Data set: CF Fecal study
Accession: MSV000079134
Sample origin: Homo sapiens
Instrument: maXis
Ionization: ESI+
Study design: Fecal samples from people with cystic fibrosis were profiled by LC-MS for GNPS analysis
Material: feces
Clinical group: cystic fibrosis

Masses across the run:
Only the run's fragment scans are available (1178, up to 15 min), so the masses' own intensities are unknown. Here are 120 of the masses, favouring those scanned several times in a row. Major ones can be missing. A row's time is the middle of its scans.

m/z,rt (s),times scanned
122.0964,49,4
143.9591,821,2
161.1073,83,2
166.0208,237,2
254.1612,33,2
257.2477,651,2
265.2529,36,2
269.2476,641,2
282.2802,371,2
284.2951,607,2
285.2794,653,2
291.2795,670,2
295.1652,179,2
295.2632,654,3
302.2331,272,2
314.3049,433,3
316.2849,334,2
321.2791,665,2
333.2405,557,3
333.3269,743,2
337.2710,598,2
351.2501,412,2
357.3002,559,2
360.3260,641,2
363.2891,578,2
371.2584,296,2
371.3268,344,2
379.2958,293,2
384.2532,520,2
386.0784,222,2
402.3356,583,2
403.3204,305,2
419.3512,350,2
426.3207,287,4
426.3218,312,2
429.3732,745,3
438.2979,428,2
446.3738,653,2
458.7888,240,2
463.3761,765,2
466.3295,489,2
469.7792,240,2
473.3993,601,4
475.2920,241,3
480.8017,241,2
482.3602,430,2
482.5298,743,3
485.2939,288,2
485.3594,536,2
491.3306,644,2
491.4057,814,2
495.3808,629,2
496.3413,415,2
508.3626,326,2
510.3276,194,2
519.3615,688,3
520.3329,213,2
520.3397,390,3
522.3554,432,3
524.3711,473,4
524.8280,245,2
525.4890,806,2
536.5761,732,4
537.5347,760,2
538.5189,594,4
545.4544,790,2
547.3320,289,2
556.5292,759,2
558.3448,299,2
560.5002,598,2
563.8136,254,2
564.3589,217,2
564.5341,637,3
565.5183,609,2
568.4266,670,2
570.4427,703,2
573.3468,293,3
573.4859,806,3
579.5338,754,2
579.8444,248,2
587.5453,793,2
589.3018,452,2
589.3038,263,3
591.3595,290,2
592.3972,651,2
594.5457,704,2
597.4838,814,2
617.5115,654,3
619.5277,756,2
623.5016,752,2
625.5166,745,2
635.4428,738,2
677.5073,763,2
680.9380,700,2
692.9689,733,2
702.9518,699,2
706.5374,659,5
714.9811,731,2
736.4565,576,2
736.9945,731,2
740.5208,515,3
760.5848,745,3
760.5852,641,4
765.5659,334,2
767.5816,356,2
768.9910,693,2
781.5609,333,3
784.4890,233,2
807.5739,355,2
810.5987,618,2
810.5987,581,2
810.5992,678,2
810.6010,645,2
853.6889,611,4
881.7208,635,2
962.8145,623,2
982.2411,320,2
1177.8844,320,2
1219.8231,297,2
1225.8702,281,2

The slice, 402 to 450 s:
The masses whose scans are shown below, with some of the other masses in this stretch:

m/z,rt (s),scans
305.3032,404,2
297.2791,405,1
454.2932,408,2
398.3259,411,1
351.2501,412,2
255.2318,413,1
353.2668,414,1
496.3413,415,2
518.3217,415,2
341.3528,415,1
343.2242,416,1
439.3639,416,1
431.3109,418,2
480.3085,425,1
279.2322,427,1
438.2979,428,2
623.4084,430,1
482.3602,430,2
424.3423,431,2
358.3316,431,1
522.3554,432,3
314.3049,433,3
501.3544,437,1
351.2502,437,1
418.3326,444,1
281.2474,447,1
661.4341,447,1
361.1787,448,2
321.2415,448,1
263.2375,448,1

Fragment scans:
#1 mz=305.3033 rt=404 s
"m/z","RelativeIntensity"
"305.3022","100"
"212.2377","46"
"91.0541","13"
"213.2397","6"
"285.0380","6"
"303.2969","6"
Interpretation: Ion formula C21H38N+; adduct and structure open. Likely class: Benzene and substituted derivatives. What was isolated is the M+1 isotope of that ion.

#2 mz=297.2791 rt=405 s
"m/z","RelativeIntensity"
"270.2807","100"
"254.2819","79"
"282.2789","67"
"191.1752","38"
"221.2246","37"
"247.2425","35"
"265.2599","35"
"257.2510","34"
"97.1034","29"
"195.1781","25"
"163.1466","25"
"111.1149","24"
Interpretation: Tentative composition C19H37O2+. Some main peaks are unassigned, so the spectrum may be mixed.

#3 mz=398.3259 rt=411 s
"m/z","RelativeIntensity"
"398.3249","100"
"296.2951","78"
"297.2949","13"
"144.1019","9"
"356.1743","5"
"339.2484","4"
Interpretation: Tentatively the lipid CAR 16:1 (C23H44NO4, [M]+).
Annotated peaks:
  144.1019 C7H14NO2+
  296.2951 C19H38NO+
  398.3249 C23H44NO4+ (precursor)

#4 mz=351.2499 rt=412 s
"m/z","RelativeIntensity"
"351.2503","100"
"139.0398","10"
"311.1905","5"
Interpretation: Tentative composition C16H35N2O6+. A better scan would help confirm this.
Annotated peaks:
  139.0398 C7H7O3+
  351.2503 C16H35N2O6+ (precursor)
Possible structures for C16H34N2O6 [M+H]+ (probability):
  OCCN1CCOCCOCCN(CCO)CCOCCOCC1: 25%
  1,4,7,13,16,19-hexaoxa-10,22-diazacyclotetracosane, C1COCCOCCOCCNCCOCCOCCOCCN1: 8%
  something else: 67%

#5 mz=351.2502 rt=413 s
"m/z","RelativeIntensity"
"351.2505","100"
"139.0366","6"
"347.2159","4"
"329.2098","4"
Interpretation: Tentative composition C19H36NaO4+.

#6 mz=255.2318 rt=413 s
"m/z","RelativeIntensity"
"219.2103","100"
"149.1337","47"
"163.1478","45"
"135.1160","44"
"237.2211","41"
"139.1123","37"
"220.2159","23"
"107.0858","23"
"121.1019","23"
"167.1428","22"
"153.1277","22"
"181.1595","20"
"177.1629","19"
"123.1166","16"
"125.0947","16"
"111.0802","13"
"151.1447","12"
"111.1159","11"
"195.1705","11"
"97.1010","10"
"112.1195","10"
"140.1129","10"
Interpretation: Ion formula C16H31O2+; adduct and structure open.
Annotated peaks:
  97.1010 C7H13+
  107.0858 C8H11+
  111.0802 C7H11O+
  111.1159 C8H15+
  121.1019 C9H13+
  123.1166 C9H15+
  135.1160 C10H15+
  139.1123 C9H15O+
  153.1277 C10H17O+
  167.1428 C11H19O+ (C5H12O lost)
  177.1629 C13H21+
  181.1595 C12H21O+ (C4H10O lost)
  219.2103 C16H27+ (2 H2O lost)
  237.2211 C16H29O+ (H2O lost)

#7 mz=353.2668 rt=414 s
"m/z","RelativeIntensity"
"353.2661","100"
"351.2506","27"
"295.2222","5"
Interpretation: Ion formula C19H38NaO4+; adduct and structure open. This ion alone may not settle the call.

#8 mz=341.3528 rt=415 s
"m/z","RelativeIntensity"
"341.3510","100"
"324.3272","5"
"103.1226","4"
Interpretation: Tentative composition C21H45N2O+. A better scan would help confirm this.
Annotated peaks:
  103.1226 C5H15N2+
  324.3272 C21H42NO+ (NH3 lost)
  341.3510 C21H45N2O+ (precursor)

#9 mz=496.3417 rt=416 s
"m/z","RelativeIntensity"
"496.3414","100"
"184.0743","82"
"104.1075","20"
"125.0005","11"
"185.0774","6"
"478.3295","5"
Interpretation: [M+H]+ of LPC 16:0, C24H50NO7P (rule-based lipid annotation).
Annotated peaks:
  104.1075 C5H14NO+
  125.0005 C2H6O4P+
  184.0743 C5H15NO4P+
  478.3295 C24H49NO6P+ (H2O lost)
  496.3414 C24H51NO7P+ (precursor)

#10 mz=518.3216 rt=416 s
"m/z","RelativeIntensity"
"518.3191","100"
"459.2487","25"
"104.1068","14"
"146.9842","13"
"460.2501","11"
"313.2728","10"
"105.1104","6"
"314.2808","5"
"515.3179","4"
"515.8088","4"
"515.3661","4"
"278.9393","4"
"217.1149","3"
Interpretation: Comes out with scan 9, and the two masses fit one molecule, C24H50NO7P, as [M+H]+ there and [M+Na]+ here. Level 3: C24H50NO7P | [M+Na]+ | LPC 16:0 or isomer. (lysophosphatidylcholine).
Annotated peaks:
  104.1068 C5H14NO+
  146.9842 C4H4O4P+
  313.2728 C19H37O3+
  459.2487 C21H41NaO7P+ (C3H9N lost)
  518.3191 C24H50NNaO7P+ (precursor)

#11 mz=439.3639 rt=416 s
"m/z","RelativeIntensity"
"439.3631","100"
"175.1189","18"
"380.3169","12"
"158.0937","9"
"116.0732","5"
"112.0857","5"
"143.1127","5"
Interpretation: Ion C24H47N4O3+, likely [M+H]+ of C24H46N4O3; structure open. Likely class: Carboxylic acids and derivatives.
Annotated peaks:
  175.1189 C6H15N4O2+
  380.3169 C23H42NO3+ (CH5N3 lost)
  439.3631 C24H47N4O3+ (precursor)

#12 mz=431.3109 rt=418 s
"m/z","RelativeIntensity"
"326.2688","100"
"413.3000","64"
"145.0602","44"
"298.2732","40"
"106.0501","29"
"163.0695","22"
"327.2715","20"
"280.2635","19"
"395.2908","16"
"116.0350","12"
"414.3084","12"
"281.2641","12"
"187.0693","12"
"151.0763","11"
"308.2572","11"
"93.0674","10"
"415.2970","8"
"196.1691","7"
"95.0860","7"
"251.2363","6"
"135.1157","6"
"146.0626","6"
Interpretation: Ion C22H43N2O6+, likely [M+H]+ of C22H42N2O6; structure open. Likely class: Carboxylic acids and derivatives.
Annotated peaks:
  95.0860 C7H11+
  106.0501 C3H8NO3+
  116.0350 C4H6NO3+
  145.0602 C5H9N2O3+
  196.1691 C12H22NO+
  251.2363 C17H31O+
  280.2635 C18H34NO+
  298.2732 C18H36NO2+
  308.2572 C19H34NO2+
  326.2688 C19H36NO3+
  395.2908 C22H39N2O4+ (2 H2O lost)
  413.3000 C22H41N2O5+ (H2O lost)
Possible structures for C22H42N2O6 [M+H]+ (probability):
  N-3-hydroxy-13-methyl-hexadecanoyl glycyl-serine, CC(C)CCCCCCCCCCCC(O)CC(=O)NCC(=O)NC(CO)C(=O)O: 46%
  CCCCCCCCCCCCCCC(O)CC(=O)NCC(=O)NC(CO)C(=O)O (in silico): 4%
  something else: 50%

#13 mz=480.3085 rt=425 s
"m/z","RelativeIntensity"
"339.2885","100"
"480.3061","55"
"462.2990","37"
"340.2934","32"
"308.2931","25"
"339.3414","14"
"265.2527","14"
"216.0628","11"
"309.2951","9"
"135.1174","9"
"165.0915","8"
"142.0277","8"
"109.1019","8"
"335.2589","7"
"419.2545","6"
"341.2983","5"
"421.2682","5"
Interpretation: lysophosphatidylethanolamine; LPE 18:1; C23H46NO7P; [M+H]+. Double-bond position and branching are not determined.
Annotated peaks:
  109.1019 C8H13+
  135.1174 C10H15+
  165.0915 C10H13O2+
  216.0628 C5H15NO6P+
  265.2527 C18H33O+
  308.2931 C20H38NO+
  335.2589 C21H35O3+
  339.2885 C21H39O3+
  419.2545 C21H40O6P+ (C2H7NO lost)
  462.2990 C23H45NO6P+ (H2O lost)
  480.3061 C23H47NO7P+ (precursor)

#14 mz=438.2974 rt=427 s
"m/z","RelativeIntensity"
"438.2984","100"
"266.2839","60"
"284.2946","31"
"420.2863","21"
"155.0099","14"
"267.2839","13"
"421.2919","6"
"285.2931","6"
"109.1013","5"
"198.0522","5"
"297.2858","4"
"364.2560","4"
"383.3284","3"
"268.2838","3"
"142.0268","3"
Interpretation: C21H44NO6P, [M+H]+: LPE O-16:1 or an isomer (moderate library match). Double-bond position and branching are not determined. Compound class: ether lysophosphatidylethanolamine.
Annotated peaks:
  142.0268 C2H9NO4P+
  155.0099 C3H8O5P+
  198.0522 C5H13NO5P+
  266.2839 C18H36N+
  284.2946 C18H38NO+
  420.2863 C21H43NO5P+ (H2O lost)
  438.2984 C21H45NO6P+ (precursor)

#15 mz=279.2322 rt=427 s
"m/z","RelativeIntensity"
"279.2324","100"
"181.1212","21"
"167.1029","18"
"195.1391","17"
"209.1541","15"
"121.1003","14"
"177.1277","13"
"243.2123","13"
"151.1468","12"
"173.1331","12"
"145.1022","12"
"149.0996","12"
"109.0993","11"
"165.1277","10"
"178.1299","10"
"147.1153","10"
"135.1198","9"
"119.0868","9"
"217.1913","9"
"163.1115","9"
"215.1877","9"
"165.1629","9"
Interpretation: Ion C18H31O2+, likely [M+H]+ of C18H30O2; structure open.

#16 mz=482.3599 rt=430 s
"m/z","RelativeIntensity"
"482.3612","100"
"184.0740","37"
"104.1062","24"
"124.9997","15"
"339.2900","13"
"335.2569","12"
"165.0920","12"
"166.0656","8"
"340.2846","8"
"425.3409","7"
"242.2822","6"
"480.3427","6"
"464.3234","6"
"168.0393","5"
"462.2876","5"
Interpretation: Ion C24H53NO6P+, likely [M+H]+ of C24H52NO6P; structure open. Likely class: Glycerophospholipids.
Annotated peaks:
  104.1062 C5H14NO+
  124.9997 C2H6O4P+
  184.0740 C5H15NO4P+
  335.2569 C21H35O3+
  339.2900 C21H39O3+
  425.3409 C22H50O5P+ (C2H3NO lost)
  482.3612 C24H53NO6P+ (precursor)

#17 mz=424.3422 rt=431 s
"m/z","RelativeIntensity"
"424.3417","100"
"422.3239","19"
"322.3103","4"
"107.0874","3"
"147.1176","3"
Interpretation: Tentative composition C25H46NO4+. A better scan would help confirm this.

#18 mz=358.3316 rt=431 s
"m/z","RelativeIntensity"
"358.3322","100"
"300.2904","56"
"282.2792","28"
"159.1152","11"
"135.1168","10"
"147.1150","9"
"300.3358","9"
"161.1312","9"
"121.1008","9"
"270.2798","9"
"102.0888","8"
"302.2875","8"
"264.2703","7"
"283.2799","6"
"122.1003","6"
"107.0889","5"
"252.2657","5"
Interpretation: Ion formula C21H44NO3+; adduct and structure open. A better scan would help confirm this.
Annotated peaks:
  121.1008 C9H13+
  135.1168 C10H15+
  270.2798 C17H36NO+ (C4H8O2 lost)
  282.2792 C18H36NO+ (C3H8O2 lost)
  300.2904 C18H38NO2+ (C3H6O lost)
  358.3322 C21H44NO3+ (precursor)

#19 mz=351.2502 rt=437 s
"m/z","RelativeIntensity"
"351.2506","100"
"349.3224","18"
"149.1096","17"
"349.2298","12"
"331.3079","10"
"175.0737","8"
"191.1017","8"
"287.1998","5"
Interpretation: Tentative composition C19H36NaO4+. This ion alone may not settle the call.

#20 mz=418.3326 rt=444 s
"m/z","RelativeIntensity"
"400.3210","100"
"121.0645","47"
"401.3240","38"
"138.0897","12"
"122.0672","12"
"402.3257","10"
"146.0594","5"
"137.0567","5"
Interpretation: Ion C26H44NO3+, likely [M+H]+ of C26H43NO3; structure open.
Annotated peaks:
  121.0645 C8H9O+
  146.0594 C9H8NO+
  400.3210 C26H42NO2+ (H2O lost)

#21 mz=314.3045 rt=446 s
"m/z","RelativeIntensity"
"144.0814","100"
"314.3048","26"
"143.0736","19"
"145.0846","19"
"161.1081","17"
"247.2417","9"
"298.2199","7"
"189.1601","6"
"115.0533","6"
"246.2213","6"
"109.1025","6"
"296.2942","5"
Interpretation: Tentative composition C19H40NO2+. A better scan would help confirm this.

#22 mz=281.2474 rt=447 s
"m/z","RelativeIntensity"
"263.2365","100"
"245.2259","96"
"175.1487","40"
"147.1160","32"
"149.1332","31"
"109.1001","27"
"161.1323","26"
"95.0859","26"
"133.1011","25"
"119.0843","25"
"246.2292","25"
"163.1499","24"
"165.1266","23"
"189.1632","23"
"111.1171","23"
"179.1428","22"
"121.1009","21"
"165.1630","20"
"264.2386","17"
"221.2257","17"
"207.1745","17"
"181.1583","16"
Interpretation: Ion C18H33O2+, likely [M+H]+ of C18H32O2; structure open.
Annotated peaks:
  95.0859 C7H11+
  111.1171 C8H15+
  121.1009 C9H13+
  133.1011 C10H13+
  147.1160 C11H15+
  149.1332 C11H17+
  165.1266 C11H17O+
  165.1630 C12H21+
  179.1428 C12H19O+
  181.1583 C12H21O+
  207.1745 C14H23O+ (C4H10O lost)
  221.2257 C16H29+ (C2H4O2 lost)
  245.2259 C18H29+ (2 H2O lost)
  263.2365 C18H31O+ (H2O lost)

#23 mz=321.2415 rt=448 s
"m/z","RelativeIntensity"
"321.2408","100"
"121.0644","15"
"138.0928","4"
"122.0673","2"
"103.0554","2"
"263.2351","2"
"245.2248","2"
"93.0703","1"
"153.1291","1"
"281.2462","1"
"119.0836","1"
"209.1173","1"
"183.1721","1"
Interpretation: Ion C18H34NaO3+, likely [M+Na]+ of C18H34O3; structure open.
Annotated peaks:
  93.0703 C7H9+
  121.0644 C8H9O+
  321.2408 C18H34NaO3+ (precursor)
Possible structures for C18H34O3 [M+Na]+ (probability):
  FA 18:1+1O, CCCCCCCCC1OC1CCCCCCCC(=O)O: 14%
  something else: 86%

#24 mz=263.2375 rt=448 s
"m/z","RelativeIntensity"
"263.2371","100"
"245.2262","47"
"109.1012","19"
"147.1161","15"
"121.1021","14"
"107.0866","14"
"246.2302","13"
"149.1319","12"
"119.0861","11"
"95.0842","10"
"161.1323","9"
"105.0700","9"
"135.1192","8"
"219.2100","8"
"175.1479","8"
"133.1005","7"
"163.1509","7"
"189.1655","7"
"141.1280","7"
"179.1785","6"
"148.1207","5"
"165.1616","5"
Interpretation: Comes out with scan 22, and together they fit one molecule, C18H32O2, as [M+H]+ there and [M+H-H2O]+ here. So this ion is probably C18H31O+.
Annotated peaks:
  105.0700 C8H9+
  109.1012 C8H13+
  119.0861 C9H11+
  121.1021 C9H13+
  133.1005 C10H13+
  141.1280 C9H17O+
  147.1161 C11H15+
  149.1319 C11H17+
  161.1323 C12H17+
  175.1479 C13H19+ (C5H12O lost)
  179.1785 C13H23+ (C5H8O lost)
  219.2100 C16H27+ (C2H4O lost)
  245.2262 C18H29+ (H2O lost)
  263.2371 C18H31O+ (precursor)

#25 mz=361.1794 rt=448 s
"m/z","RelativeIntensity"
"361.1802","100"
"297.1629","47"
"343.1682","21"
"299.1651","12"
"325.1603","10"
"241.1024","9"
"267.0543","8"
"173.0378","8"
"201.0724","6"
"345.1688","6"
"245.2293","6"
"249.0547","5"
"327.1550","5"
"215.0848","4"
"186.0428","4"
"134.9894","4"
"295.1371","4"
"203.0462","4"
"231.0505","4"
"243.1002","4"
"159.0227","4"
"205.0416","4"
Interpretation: Losses from the precursor: H2O to 343.1682, CH2O2 + H2O to 297.1629. Ranked ion formulas (unconfirmed): C24H25O3+ 0.87; C16H29N2O5S+ 0.10. If C24H25O3+: assigned product ions: 343.1682 C24H23O2+, 325.1603 C24H21O+, 297.1629 C23H21+, 249.0547 C16H9O3+, 243.1002 C15H15O3+, 241.1024 C19H13+, 215.0848 C17H11+.

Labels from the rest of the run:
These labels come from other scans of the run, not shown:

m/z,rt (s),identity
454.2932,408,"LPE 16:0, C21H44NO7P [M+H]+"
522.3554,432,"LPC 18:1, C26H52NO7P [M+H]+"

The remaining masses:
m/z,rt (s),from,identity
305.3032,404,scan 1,perhaps an isotope peak of C21H38N+
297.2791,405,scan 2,tentatively C19H37O2+ (the spectrum may be mixed)
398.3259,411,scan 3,"tentatively CAR 16:1, C23H44NO4 [M]+"
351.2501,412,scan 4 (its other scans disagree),tentatively C16H35N2O6+
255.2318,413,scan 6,C16H31O2+
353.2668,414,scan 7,probably C19H38NaO4+
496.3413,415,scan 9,"LPC 16:0, C24H50NO7P [M+H]+"
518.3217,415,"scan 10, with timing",probably [M+Na]+ of the molecule that gives 496.3413 (LPC 16:0)
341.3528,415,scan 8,tentatively C21H45N2O+
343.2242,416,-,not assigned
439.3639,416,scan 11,probably C24H46N4O3 [M+H]+
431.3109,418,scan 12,probably C22H42N2O6 [M+H]+
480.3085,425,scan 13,"LPE 18:1, C23H46NO7P [M+H]+"
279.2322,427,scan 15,probably C18H30O2 [M+H]+
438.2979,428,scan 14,"tentatively LPE O-16:1 or an isomer, C21H44NO6P [M+H]+"
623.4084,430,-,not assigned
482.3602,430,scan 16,probably C24H52NO6P [M+H]+
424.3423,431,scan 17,tentatively C25H46NO4+
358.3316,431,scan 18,probably C21H44NO3+
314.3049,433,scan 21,tentatively C19H40NO2+
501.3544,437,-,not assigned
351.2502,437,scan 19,tentatively C19H36NaO4+
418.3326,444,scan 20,probably C26H43NO3 [M+H]+
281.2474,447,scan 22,probably C18H32O2 [M+H]+
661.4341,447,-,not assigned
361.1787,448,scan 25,not assigned
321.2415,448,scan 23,probably C18H34O3 [M+Na]+
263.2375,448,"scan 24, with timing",probably [M+H-H2O]+ of the molecule that gives 281.2474 (C18H32O2)

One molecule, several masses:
- At 415 s, 2 masses probably come from one molecule, LPC 16:0 (C24H50NO7P): 496.3413 [M+H]+ and 518.3217 [M+Na]+.
- At 447 s, 2 masses probably come from one molecule, C18H32O2: 281.2474 [M+H]+ and 263.2375 [M+H-H2O]+.